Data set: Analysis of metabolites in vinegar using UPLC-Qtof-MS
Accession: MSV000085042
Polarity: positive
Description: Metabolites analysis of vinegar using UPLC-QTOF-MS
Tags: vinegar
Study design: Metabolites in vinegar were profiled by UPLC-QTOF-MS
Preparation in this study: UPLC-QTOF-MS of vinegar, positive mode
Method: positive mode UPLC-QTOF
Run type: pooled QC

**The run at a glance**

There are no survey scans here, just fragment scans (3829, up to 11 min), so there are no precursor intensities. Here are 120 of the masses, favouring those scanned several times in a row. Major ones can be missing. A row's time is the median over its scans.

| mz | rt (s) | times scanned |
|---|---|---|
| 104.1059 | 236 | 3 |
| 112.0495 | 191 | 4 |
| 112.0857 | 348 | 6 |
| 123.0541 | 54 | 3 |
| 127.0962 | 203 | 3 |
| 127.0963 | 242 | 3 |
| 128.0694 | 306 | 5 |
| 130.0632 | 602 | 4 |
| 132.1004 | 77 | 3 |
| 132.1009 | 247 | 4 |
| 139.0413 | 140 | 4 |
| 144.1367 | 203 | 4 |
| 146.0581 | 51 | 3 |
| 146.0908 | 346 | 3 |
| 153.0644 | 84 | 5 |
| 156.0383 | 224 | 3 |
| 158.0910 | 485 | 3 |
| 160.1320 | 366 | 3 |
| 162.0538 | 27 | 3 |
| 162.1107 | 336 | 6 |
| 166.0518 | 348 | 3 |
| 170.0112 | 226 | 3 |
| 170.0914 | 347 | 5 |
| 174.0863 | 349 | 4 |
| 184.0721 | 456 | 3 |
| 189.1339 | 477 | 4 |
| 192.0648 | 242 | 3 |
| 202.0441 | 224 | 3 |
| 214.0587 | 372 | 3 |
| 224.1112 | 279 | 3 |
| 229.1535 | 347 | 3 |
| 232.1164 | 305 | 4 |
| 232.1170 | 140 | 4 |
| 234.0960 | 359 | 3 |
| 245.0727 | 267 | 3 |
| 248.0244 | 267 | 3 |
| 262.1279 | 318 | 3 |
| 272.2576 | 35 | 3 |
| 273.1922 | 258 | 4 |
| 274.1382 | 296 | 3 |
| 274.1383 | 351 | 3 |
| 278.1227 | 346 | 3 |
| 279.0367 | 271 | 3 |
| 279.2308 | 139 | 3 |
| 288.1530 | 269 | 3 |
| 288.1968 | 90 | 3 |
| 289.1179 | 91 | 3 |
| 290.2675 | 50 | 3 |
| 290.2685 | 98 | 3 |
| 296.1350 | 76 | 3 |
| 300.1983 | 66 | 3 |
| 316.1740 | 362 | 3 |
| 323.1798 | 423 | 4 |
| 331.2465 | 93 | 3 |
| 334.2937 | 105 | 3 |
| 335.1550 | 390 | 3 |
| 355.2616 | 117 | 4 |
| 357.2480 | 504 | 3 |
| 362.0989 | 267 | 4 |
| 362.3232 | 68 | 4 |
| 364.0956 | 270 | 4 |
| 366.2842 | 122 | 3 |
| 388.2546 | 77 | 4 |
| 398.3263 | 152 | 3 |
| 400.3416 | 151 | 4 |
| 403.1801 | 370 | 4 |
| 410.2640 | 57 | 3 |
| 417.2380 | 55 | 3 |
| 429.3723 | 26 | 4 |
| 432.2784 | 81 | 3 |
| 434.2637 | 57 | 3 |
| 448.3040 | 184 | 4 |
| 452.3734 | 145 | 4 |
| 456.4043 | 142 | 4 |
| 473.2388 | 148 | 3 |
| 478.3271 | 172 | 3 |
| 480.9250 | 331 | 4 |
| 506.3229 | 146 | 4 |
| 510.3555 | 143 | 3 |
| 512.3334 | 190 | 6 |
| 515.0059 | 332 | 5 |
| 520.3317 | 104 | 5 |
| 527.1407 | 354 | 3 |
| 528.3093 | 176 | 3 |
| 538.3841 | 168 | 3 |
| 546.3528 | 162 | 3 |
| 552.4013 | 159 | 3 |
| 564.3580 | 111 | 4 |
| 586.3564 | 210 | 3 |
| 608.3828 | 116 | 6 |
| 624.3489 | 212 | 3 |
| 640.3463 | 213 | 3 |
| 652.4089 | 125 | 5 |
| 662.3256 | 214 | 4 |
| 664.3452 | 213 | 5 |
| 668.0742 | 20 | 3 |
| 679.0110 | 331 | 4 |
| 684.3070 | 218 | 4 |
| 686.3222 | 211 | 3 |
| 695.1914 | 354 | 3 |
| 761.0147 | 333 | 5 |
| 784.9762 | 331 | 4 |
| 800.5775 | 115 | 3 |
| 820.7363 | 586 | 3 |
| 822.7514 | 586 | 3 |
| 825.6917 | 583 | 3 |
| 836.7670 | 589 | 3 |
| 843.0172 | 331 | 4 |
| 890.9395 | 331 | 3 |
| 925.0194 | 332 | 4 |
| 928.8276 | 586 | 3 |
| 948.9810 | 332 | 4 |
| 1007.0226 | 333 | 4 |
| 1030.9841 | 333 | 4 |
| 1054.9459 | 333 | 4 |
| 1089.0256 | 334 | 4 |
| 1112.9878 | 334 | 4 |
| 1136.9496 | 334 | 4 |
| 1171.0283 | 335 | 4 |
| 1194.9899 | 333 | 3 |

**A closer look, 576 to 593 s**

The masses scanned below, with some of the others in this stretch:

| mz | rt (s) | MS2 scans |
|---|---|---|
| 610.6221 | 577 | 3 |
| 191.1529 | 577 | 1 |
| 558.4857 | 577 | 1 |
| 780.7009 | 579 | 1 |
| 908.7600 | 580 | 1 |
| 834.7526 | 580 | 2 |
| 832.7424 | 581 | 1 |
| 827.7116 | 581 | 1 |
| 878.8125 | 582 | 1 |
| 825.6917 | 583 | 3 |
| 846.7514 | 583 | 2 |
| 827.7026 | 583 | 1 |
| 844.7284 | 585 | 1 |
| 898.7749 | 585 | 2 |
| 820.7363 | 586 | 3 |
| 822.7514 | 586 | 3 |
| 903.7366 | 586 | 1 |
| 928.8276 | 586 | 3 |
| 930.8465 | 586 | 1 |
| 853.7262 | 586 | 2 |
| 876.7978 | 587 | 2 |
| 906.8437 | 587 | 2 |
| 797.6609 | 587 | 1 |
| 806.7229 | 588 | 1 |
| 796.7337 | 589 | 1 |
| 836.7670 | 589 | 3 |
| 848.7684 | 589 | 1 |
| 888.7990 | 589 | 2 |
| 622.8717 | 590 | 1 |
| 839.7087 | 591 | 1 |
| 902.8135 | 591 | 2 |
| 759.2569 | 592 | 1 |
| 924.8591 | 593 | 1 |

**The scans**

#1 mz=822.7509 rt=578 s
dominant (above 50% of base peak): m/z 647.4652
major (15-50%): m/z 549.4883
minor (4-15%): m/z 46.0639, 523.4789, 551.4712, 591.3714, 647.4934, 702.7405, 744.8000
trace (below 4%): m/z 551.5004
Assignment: triacylglycerol; TG 48:1; C51H96O6; [M+NH4]+.
Fragment ions:
46.0639: C2H8N+
549.4883: C35H65O4+
551.4712: C34H63O5+
702.7405: C48H96NO+ (C3H4O5 lost)

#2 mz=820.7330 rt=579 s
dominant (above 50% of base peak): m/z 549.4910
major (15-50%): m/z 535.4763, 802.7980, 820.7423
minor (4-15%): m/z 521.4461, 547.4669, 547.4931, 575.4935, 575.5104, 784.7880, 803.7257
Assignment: Level 3: TG 48:2 | C51H94O6 | [M+NH4]+.
Fragment ions:
547.4669: C35H63O4+
547.4931: C32H67O6+
549.4910: C35H65O4+
820.7423: C51H98NO6+ (precursor)

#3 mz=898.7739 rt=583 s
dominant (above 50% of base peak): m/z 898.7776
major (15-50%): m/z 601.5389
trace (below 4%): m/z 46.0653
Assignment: Ion C57H104NO6+, likely [M+NH4]+ of C57H100O6; structure open. This scan alone may not settle the call.
Fragment ions:
601.5389: C36H73O6+
898.7776: C57H104NO6+ (precursor)

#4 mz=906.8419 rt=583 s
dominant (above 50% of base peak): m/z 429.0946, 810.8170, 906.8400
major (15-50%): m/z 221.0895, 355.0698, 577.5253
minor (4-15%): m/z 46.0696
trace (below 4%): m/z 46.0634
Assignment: Best ion formula, uncertain: C57H112NO6+.

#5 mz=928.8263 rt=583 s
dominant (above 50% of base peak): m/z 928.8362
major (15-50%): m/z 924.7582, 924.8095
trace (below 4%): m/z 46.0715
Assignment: Best ion formula, uncertain: C59H110NO6+. This scan alone may not settle the call.

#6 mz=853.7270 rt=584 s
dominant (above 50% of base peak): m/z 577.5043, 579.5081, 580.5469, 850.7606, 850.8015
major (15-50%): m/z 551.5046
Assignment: Best ion formula, uncertain: C53H98NaO6+. Another ion of the same compound would help confirm this.

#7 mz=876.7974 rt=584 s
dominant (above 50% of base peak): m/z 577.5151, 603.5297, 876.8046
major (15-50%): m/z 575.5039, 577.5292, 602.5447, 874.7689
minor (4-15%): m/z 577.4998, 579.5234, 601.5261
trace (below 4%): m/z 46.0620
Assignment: Composition C55H106NO6+; not identified further. Class: Glycerolipids.
Fragment ions:
575.5039: C37H67O4+
577.5151: C37H69O4+
602.5447: C39H72NO3+
603.5297: C39H71O4+
876.8046: C55H106NO6+ (precursor)

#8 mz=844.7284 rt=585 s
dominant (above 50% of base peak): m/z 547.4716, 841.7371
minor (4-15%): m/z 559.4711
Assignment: Composition C51H99NNaO6+; not identified further. Another ion of the same compound would help confirm this.

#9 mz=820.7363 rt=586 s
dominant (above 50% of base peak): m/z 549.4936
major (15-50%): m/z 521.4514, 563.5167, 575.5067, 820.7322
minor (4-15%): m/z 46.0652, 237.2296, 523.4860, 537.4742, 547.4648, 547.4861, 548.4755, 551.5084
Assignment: Level 3: TG 48:2 | C51H94O6 | [M+NH4]+. Only the total of carbons and double bonds is known.
Fragment ions:
46.0652: C2H8N+
521.4514: C33H61O4+
547.4648: C35H63O4+
547.4861: C32H67O6+
575.5067: C37H67O4+
820.7322: C51H98NO6+ (precursor)

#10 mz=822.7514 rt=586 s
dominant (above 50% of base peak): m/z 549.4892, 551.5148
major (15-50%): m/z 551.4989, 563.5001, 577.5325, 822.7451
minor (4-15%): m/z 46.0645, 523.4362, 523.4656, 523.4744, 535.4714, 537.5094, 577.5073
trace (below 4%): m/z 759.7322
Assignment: Best ion formula, uncertain: C51H98NO6+.

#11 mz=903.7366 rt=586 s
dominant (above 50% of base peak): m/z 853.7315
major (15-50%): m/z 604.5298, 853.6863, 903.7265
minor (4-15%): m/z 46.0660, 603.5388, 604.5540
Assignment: Comes out with scan 3, and together they fit one molecule, C57H100O6, as [M+NH4]+ there and [M+Na]+ here. So this ion is probably C57H100NaO6+.

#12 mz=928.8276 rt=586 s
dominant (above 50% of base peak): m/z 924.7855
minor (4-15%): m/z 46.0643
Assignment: Best ion formula, uncertain: C59H110NO6+. This scan alone may not settle the call.

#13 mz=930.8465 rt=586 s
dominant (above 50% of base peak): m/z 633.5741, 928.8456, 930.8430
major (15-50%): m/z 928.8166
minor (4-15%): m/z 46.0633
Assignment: Best ion formula, uncertain: C59H112NO6+.

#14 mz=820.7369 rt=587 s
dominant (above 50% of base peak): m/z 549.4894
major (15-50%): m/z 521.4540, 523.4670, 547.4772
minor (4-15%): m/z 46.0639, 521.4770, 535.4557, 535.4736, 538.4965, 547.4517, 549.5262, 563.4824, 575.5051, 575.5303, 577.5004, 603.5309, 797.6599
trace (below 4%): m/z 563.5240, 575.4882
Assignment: Composition C51H98NO6+; not identified further. Class: Glycerolipids.
Fragment ions:
521.4540: C33H61O4+
523.4670: C33H63O4+
535.4736: C34H63O4+
549.4894: C35H65O4+
549.5262: C36H69O3+
575.5051: C37H67O4+
603.5309: C39H71O4+

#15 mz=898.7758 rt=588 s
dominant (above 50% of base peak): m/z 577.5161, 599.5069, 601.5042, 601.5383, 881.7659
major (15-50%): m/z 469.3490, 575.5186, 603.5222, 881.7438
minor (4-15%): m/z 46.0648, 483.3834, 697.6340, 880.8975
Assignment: Composition C57H104NO6+; not identified further. Class: Glycerolipids.
Fragment ions:
483.3834: C32H51O3+
575.5186: C34H71O6+
577.5161: C37H69O4+
601.5383: C36H73O6+
697.6340: C43H85O6+
881.7659: C57H101O6+ (NH3 lost)

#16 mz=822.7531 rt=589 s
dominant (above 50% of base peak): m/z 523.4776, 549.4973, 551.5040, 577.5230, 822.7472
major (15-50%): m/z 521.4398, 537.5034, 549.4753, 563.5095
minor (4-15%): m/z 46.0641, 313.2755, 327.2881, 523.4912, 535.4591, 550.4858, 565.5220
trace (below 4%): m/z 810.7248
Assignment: Composition C51H100NO6+; not identified further. Class: Glycerolipids.
Fragment ions:
327.2881: C20H39O3+
550.4858: C34H64NO4+
551.5040: C35H67O4+
565.5220: C36H69O4+
577.5230: C37H69O4+
822.7472: C51H100NO6+ (precursor)

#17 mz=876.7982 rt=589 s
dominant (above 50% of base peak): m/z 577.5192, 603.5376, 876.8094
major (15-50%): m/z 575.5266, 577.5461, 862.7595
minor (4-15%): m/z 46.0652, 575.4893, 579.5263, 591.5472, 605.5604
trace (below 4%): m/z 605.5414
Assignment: Best ion formula, uncertain: C55H106NO6+. Class: Glycerolipids.
Fragment ions:
575.5266: C34H71O6+
577.5192: C37H69O4+
577.5461: C38H73O3+
603.5376: C39H71O4+

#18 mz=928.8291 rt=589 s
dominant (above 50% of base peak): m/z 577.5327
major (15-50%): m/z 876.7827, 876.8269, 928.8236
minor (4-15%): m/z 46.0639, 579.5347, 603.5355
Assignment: Best ion formula, uncertain: C59H110NO6+.

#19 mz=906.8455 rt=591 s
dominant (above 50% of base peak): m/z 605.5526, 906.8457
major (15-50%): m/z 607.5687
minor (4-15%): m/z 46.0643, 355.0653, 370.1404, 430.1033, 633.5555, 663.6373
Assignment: Lipid: TG 54:1 (C57H108O6, [M+NH4]+).
Fragment ions:
46.0643: C2H8N+
605.5526: C39H73O4+
607.5687: C39H75O4+
906.8457: C57H112NO6+ (precursor)

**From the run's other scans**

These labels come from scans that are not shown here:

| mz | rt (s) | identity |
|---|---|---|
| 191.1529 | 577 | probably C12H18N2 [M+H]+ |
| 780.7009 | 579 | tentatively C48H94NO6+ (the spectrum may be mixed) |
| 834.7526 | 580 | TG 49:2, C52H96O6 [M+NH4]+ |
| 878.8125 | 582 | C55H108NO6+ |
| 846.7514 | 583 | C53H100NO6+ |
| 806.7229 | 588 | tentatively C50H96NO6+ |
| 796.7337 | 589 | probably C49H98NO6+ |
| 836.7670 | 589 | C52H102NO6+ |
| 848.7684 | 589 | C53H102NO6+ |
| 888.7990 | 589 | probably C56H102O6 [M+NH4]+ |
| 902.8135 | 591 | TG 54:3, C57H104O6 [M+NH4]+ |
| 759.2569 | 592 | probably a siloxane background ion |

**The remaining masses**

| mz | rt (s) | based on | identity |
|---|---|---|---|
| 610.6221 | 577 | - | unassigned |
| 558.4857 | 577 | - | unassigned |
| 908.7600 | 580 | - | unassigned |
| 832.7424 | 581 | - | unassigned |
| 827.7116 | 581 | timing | probably [M+Na]+ of the molecule that gives 822.7514 (TG 48:1) |
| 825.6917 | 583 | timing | probably [M+Na]+ of the molecule that gives 820.7363 (TG 48:2) |
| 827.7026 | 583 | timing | probably [M+Na]+ of the molecule that gives 822.7514 (TG 48:1) |
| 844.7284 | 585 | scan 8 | probably C51H99NNaO6+ |
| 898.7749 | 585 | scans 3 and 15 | probably C57H100O6 [M+NH4]+ |
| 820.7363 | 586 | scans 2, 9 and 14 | TG 48:2, C51H94O6 [M+NH4]+ |
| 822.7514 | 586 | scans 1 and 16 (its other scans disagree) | TG 48:1, C51H96O6 [M+NH4]+ |
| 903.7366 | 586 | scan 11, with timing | probably [M+Na]+ of the molecule that gives 898.7749 (C57H100O6) |
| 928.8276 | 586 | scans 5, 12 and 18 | tentatively C59H110NO6+ |
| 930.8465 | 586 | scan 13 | tentatively C59H112NO6+ |
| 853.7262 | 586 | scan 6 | tentatively C53H98NaO6+ |
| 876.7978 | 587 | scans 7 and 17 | C55H106NO6+ |
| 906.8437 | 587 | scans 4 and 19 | TG 54:1, C57H108O6 [M+NH4]+ |
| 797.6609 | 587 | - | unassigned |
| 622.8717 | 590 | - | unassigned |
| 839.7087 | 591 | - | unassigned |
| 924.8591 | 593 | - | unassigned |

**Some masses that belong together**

- At 585 s, 2 masses probably come from one molecule, C57H100O6: 898.7749 [M+NH4]+ and 903.7366 [M+Na]+.
- At 586 s, 2 masses probably come from one molecule, TG 48:2 (C51H94O6): 820.7363 [M+NH4]+ and 825.6917 [M+Na]+.
- At 586 s, 3 masses probably come from one molecule, TG 48:1 (C51H96O6): 822.7514 [M+NH4]+, 827.7026 [M+Na]+ and 827.7116 [M+Na]+.